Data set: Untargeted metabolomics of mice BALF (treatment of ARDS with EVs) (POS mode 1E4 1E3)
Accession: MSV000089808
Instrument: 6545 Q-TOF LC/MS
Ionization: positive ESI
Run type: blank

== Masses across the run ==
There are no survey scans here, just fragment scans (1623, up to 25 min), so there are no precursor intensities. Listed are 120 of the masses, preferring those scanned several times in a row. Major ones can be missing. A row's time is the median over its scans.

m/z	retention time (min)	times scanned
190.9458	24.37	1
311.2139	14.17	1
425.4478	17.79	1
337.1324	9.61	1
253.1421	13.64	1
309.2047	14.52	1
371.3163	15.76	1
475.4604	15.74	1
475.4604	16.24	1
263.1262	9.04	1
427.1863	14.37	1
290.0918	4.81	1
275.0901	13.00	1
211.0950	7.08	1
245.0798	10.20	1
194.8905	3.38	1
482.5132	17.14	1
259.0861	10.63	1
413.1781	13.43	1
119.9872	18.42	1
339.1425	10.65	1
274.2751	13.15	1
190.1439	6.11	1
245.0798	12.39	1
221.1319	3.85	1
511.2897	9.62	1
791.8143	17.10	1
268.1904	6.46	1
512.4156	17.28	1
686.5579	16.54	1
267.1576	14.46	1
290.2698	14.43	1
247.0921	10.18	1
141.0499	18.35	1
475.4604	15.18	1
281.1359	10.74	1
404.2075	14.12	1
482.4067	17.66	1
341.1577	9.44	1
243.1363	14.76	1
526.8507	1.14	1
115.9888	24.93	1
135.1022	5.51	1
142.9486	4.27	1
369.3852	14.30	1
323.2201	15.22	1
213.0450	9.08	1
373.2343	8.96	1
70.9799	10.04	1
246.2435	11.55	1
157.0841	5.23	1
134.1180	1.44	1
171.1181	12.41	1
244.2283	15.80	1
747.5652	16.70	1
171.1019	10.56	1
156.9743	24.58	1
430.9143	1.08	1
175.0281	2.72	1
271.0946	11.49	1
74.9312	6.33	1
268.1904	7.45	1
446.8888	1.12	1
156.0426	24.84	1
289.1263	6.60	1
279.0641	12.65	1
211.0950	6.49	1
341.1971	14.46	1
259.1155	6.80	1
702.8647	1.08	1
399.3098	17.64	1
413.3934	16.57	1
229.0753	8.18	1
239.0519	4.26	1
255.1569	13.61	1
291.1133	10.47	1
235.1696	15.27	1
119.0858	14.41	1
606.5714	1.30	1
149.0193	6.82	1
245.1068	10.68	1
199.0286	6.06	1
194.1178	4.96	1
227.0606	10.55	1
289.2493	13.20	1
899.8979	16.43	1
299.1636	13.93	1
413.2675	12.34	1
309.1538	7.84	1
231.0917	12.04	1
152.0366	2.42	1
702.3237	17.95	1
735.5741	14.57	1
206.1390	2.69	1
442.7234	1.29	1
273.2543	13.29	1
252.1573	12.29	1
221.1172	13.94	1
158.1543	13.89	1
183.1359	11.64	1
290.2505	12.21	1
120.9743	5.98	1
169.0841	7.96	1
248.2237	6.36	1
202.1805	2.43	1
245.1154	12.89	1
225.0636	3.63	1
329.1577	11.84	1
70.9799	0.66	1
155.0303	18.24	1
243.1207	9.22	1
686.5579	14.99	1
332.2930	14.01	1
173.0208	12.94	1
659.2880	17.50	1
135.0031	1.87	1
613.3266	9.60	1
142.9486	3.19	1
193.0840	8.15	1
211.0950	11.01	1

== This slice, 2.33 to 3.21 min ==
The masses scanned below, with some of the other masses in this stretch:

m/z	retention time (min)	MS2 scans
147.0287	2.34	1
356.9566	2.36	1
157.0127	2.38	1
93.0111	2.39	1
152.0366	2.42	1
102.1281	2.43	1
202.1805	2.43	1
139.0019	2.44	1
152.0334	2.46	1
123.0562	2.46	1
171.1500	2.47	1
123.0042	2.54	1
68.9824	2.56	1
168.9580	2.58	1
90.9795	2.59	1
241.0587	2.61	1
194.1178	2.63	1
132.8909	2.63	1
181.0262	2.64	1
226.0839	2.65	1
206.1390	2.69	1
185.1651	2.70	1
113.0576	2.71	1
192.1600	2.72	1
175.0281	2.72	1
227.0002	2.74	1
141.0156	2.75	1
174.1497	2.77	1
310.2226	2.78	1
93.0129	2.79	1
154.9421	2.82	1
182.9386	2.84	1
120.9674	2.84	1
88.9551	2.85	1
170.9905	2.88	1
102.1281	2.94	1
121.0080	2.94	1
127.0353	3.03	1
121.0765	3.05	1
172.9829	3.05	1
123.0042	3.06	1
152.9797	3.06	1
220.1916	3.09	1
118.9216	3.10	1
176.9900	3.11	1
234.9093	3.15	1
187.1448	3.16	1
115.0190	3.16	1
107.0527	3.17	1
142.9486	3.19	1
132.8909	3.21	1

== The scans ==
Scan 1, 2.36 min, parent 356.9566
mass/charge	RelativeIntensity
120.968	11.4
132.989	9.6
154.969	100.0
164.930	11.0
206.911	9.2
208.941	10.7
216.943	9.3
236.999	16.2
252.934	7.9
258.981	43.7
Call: Likely inorganic or metal-containing ion.

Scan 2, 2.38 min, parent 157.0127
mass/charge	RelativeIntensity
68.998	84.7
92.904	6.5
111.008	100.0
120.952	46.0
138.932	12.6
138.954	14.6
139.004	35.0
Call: Ion C6H5O5+, likely [M+H]+ of C6H4O5; structure open.
Candidates, with the chance of each: 13% 4-hydroxy-6-oxopyran-3-carboxylic acid, O=C(O)c1coc(=O)cc1O as [M+H]+; 5% Citric acid, O=C(O)CC(O)(CC(=O)O)C(=O)O as [M+H-2H2O]+; 3% O=C(O)c1cc(=O)cc(O)o1 as [M+H]+ (in silico); 79% not listed

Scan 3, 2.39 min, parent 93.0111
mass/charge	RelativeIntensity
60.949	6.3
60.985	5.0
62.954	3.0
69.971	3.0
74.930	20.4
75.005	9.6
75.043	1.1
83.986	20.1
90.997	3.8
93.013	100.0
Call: Mass differences fit CH4O to 60.985.

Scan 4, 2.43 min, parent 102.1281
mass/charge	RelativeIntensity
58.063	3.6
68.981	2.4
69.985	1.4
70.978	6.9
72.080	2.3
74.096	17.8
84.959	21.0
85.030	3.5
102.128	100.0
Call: Mass differences fit C2H4 to 74.096. Composition C6H16N+; not identified further. A better scan would help confirm this.

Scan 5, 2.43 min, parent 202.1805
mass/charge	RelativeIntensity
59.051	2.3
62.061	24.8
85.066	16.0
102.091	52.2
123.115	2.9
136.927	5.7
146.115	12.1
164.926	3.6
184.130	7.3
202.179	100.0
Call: C11H23NO2, seen as [M+H]+. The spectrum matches 4-Hydroxy-1-(2-hydroxyethyl)-2,2,6,6-tetramethylpiperidine, CC1(C)CC(O)CC(C)(C)N1CCO (MSI level 2). Stereochemistry is not determined.

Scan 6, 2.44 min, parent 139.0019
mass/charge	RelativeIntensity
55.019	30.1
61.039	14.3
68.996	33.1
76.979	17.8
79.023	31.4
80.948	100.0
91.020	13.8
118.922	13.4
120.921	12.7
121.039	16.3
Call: Composition C6H3O4+; not identified further. A better scan would help confirm this. Much of the strong signal is not assigned to this ion.

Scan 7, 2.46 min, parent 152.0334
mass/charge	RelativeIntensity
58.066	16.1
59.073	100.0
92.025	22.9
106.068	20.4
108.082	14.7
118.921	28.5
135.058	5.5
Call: Tentative composition C5H7NNaO3+. Another ion of the same compound would help confirm this. Much of the strong signal is not assigned to this ion.

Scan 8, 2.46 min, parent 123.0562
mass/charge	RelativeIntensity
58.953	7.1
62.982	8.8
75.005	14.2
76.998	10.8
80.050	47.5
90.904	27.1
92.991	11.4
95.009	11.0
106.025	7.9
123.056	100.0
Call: Mass differences fit HNCO to 80.050. Tentatively Nicotinamide, NC(=O)c1cccnc1 (C6H6N2O, [M+H]+).

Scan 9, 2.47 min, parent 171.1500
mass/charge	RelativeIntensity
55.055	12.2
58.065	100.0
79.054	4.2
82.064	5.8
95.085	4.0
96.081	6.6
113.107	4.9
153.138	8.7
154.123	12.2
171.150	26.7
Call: Ion C9H19N2O+, likely [M+H]+ of C9H18N2O; structure open.
Candidates for C9H18N2O [M+H]+, with the chance of each: 38% CC1(C)CC(=NO)CC(C)(C)N1; 62% not listed

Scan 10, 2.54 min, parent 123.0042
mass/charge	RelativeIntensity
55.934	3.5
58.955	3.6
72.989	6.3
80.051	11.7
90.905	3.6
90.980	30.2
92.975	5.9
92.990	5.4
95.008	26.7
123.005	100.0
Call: Likely inorganic or metal-containing ion.

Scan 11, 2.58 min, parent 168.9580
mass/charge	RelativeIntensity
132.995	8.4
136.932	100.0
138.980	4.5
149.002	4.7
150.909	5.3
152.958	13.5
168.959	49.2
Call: Likely inorganic or metal-containing ion. A better scan would help confirm this.

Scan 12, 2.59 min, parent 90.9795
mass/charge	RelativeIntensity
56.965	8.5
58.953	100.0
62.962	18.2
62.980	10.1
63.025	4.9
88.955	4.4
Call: Likely inorganic or metal-containing ion.

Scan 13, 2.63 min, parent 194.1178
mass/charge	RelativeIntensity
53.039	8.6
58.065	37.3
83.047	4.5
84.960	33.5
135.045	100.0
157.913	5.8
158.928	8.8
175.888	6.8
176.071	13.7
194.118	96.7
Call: Composition C11H16NO2+; not identified further.
Candidates for C11H16NO2 [M]+, with the chance of each: 52% (4-carboxyphenyl)methyl-trimethylazanium, C[N+](C)(C)Cc1ccc(C(=O)O)cc1; 5% (3-carboxyphenyl)methyl-trimethylazanium, C[N+](C)(C)Cc1cccc(C(=O)O)c1; 43% not listed

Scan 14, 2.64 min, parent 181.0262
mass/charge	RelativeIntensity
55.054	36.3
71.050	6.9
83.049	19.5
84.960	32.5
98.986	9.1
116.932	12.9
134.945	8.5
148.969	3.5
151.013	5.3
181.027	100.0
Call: Mass differences fit H3PO4 to 83.049. Tentative composition C5H10O5P+. The call may need more than this one scan.
Candidates for C5H9O5P [M+H]+, with the chance of each: 14% O=P12OCC(CO)(CO1)CO2; 3% O=P1(O)OCC2(COC2)CO1 (in silico); 83% not listed

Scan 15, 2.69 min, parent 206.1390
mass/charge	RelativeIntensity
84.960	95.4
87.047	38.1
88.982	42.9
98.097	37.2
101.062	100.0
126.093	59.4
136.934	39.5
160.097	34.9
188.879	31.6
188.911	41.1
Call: Mass differences fit C2H6O to 160.097. Fragment formulas: 126.093 C7H12NO+, 98.097 C6H12N+. Tentative composition C9H20NO4+. Much of the strong signal is not assigned to this ion.

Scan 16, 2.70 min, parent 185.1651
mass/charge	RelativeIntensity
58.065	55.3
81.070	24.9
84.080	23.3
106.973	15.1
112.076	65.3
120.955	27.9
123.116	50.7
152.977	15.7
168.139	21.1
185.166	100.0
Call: Fragments: 123.116 C9H15+, 112.076 C6H10NO+, 58.065 C3H8N+. Composition C10H21N2O+; not identified further.

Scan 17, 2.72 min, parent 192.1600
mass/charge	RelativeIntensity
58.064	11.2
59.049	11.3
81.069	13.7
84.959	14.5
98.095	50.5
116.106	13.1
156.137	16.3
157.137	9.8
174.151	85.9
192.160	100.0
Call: Mass differences fit 2 H2O to 156.137. Likely Triisopropanolamine, CC(O)CN(CC(C)O)CC(C)O (C9H21NO3, [M+H]+). Likely class: Organonitrogen compounds.
Candidates for C9H21NO3 [M+H]+, with the chance of each: 83% Triisopropanolamine, CC(O)CN(CC(C)O)CC(C)O; 17% not listed

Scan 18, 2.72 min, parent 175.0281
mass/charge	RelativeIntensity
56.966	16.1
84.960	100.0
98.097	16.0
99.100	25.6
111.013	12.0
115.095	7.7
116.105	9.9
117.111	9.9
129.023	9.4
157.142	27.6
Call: Likely inorganic or metal-containing ion. A better scan would help confirm this.

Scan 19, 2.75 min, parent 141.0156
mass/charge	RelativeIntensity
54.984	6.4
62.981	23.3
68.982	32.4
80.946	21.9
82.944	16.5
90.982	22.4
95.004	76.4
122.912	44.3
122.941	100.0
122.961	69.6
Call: Tentative composition C4H6NaO4+. A better scan would help confirm this. Much of the strong signal is not assigned to this ion.

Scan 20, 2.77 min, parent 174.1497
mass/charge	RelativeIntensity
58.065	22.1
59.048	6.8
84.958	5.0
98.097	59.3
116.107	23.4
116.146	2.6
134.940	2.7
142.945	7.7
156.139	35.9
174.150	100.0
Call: Comes out with scan 17, and the two masses fit one molecule, C9H21NO3, as [M+H]+ there and [M+H-H2O]+ here. So this ion is probably C9H20NO2+.

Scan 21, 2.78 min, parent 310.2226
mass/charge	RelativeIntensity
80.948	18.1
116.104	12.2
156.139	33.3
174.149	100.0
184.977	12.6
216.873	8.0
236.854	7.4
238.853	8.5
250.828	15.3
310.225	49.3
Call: Ion C14H32NO6+, likely [M+H]+ of C14H31NO6; structure open. A better scan would help confirm this.

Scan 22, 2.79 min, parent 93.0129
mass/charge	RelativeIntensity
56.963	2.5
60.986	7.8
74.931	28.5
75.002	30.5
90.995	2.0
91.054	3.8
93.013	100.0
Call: Mass differences fit H2O to 75.002, CH4O to 60.986. Ion CH5N2OS+, likely [M+H]+ of CH4N2OS; structure open. A better scan would help confirm this.
Candidates for CH4N2OS [M+H]+, with the chance of each: 9% hydroxythiourea, NC(=S)NO; 6% diazenyl-methyl-oxidosulfanium, C[S+]([O-])N=N; 3% hydroxy (1E)-N-aminomethanimidothioate, NN=CSO; 3% hydroxy carbamimidothioate, N=C(N)SO; 79% not listed

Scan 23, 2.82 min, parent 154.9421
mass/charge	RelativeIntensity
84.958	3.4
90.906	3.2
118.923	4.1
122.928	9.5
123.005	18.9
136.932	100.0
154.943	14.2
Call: Likely inorganic or metal-containing ion.

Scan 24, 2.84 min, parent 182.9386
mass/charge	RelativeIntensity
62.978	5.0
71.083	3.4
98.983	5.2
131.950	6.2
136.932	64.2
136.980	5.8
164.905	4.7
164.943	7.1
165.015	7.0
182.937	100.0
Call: Likely inorganic or metal-containing ion. A better scan would help confirm this.

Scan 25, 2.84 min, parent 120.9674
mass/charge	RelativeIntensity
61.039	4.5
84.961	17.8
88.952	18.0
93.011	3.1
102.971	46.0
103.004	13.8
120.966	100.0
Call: Likely inorganic or metal-containing ion.

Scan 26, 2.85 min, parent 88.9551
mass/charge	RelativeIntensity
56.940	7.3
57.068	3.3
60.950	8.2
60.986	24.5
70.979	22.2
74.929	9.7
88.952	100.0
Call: Likely inorganic or metal-containing ion.

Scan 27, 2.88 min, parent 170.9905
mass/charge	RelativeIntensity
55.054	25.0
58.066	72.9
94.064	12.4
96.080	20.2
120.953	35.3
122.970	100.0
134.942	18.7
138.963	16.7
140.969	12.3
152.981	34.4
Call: Composition C4H4NaO6+; not identified further. A better scan would help confirm this.

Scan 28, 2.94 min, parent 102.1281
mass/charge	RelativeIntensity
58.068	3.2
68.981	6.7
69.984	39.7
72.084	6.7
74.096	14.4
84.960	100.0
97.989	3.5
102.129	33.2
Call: Mass differences fit C2H4 to 74.096. Ion C6H16N+, likely [M+H]+ of C6H15N; structure open. Much of the strong signal is not assigned to this ion.

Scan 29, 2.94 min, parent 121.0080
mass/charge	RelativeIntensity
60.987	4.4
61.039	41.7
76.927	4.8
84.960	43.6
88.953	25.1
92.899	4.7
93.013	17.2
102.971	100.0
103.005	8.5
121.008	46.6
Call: Likely inorganic or metal-containing ion.

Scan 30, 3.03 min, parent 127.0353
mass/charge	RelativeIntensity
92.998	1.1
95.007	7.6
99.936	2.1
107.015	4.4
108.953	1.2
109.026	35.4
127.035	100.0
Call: Probably not a sample metabolite as such: magnesium adduct ion, MgC3H7N2O2+. A better scan would help confirm this.

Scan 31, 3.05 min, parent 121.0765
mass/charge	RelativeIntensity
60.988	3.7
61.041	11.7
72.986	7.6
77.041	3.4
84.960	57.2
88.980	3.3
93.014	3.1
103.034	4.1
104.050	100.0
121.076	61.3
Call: Mass differences fit NH3 to 104.050. [M+H]+ of C7H8N2; a weak lead is benzamidine, N=C(N)c1ccccc1 or something close to it. Likely class: Benzene and substituted derivatives.
Candidates for C7H8N2 [M+H]+, with the chance of each: 43% benzamidine, N=C(N)c1ccccc1; 57% not listed

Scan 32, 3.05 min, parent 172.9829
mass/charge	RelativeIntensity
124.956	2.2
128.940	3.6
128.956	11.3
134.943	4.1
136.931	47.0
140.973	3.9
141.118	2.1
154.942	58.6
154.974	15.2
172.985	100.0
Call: Likely inorganic or metal-containing ion.

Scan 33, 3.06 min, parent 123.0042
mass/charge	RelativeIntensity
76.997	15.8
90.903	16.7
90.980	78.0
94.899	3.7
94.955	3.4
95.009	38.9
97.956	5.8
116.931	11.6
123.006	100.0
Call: Likely inorganic or metal-containing ion.

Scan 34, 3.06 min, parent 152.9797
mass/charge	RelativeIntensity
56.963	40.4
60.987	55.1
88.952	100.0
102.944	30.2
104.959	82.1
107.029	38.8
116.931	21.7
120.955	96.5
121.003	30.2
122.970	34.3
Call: Likely inorganic or metal-containing ion. A better scan would help confirm this.

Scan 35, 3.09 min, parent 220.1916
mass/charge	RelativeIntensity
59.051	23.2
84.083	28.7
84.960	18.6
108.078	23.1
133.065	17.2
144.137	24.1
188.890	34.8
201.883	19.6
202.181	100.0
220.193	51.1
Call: Mass differences fit H2O to 202.181. Tentative composition C11H26NO3+. Much of the strong signal is not assigned to this ion.

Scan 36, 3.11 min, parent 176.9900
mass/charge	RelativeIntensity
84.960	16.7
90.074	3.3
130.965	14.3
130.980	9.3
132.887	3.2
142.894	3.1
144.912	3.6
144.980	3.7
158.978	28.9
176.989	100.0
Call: Likely inorganic or metal-containing ion.

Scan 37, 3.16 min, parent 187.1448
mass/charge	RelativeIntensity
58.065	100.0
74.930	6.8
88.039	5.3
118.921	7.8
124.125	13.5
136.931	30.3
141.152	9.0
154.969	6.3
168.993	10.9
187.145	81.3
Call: Tentatively 2,2,6,6-tetramethyl-4-nitropiperidine, CC1(C)CC([N+](=O)[O-])CC(C)(C)N1 (C9H18N2O2, [M+H]+). Likely class: Allyl-type 1,3-dipolar organic compounds.
Candidates for C9H18N2O2 [M+H]+, with the chance of each: 64% 2,2,6,6-tetramethyl-4-nitropiperidine, CC1(C)CC([N+](=O)[O-])CC(C)(C)N1; 4% (2,2,6,6-tetramethylpiperidin-4-yl) nitrite, CC1(C)CC(ON=O)CC(C)(C)N1; 32% not listed

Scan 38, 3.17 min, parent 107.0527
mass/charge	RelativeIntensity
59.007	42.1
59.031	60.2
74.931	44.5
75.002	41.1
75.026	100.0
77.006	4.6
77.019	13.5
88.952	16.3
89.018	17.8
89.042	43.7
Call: Mass differences fit H2O to 89.042, CH4O to 75.026. Fragment formulas: 89.042 C4H9S+, 75.026 C3H7S+. Tentative composition C4H11OS+. Much of the strong signal is not assigned to this ion.

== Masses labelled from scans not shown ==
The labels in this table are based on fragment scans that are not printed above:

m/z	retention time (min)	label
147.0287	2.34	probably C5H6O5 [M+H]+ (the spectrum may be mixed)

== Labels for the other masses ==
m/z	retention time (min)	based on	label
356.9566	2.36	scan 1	probably an inorganic or metal-containing ion
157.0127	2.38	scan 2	probably C6H4O5 [M+H]+
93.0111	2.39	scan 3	unknown
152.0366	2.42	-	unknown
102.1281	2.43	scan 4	probably C6H16N+
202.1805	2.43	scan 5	putatively 4-Hydroxy-1-(2-hydroxyethyl)-2,2,6,6-tetramethylpiperidine, C11H23NO2 [M+H]+, usually a lab contaminant
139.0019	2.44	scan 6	probably C6H3O4+ (the spectrum may be mixed)
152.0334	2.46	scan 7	tentatively C5H7NNaO3+ (the spectrum may be mixed)
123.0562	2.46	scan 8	tentatively Nicotinamide, C6H6N2O [M+H]+
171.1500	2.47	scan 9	probably C9H18N2O [M+H]+
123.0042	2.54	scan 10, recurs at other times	probably an inorganic or metal-containing ion (perhaps background, or a peak's tail)
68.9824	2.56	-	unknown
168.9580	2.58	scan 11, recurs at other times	probably an inorganic or metal-containing ion (perhaps background, or a peak's tail)
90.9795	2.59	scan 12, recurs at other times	probably an inorganic or metal-containing ion (perhaps background, or a peak's tail)
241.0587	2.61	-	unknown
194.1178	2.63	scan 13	C11H16NO2+
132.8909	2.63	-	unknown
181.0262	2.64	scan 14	tentatively C5H10O5P+
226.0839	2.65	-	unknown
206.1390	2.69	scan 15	tentatively C9H20NO4+ (the spectrum may be mixed)
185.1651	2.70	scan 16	C10H21N2O+
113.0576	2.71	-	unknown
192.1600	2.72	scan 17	likely Triisopropanolamine, C9H21NO3 [M+H]+, usually a lab contaminant
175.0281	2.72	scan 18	probably an inorganic or metal-containing ion
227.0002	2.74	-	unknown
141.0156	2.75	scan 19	tentatively C4H6NaO4+ (the spectrum may be mixed)
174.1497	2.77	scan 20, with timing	probably [M+H-H2O]+ of the molecule that gives 192.1600 (likely Triisopropanolamine), usually a lab contaminant
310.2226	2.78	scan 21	probably C14H31NO6 [M+H]+
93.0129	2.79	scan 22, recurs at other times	probably CH4N2OS [M+H]+ (perhaps background, or a peak's tail)
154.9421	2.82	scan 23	probably an inorganic or metal-containing ion
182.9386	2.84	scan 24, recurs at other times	probably an inorganic or metal-containing ion (perhaps background, or a peak's tail)
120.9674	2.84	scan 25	probably an inorganic or metal-containing ion
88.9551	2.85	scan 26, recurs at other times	probably an inorganic or metal-containing ion (perhaps background, or a peak's tail)
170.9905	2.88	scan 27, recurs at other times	probably C4H4NaO6+ (perhaps background, or a peak's tail)
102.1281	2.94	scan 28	probably C6H15N [M+H]+ (the spectrum may be mixed)
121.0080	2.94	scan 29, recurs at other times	probably an inorganic or metal-containing ion (perhaps background, or a peak's tail)
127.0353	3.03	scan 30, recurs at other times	probably a magnesium adduct ion (perhaps background, or a peak's tail)
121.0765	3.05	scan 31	tentatively benzamidine or an isomer, C7H8N2 [M+H]+, usually a lab contaminant
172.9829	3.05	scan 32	probably an inorganic or metal-containing ion
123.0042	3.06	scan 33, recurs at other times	probably an inorganic or metal-containing ion (perhaps background, or a peak's tail)
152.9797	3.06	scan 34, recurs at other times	probably an inorganic or metal-containing ion (perhaps background, or a peak's tail)
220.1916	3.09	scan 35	tentatively C11H26NO3+ (the spectrum may be mixed)
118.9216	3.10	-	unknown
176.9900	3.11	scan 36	probably an inorganic or metal-containing ion
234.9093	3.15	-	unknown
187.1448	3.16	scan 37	tentatively 2,2,6,6-tetramethyl-4-nitropiperidine, C9H18N2O2 [M+H]+, usually a lab contaminant
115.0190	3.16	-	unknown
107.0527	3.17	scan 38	tentatively C4H11OS+ (the spectrum may be mixed)
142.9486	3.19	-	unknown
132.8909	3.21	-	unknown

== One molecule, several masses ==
- At 2.72 min, 2 masses probably come from one molecule, likely Triisopropanolamine (C9H21NO3), usually a lab contaminant: 192.1600 [M+H]+ and 174.1497 [M+H-H2O]+.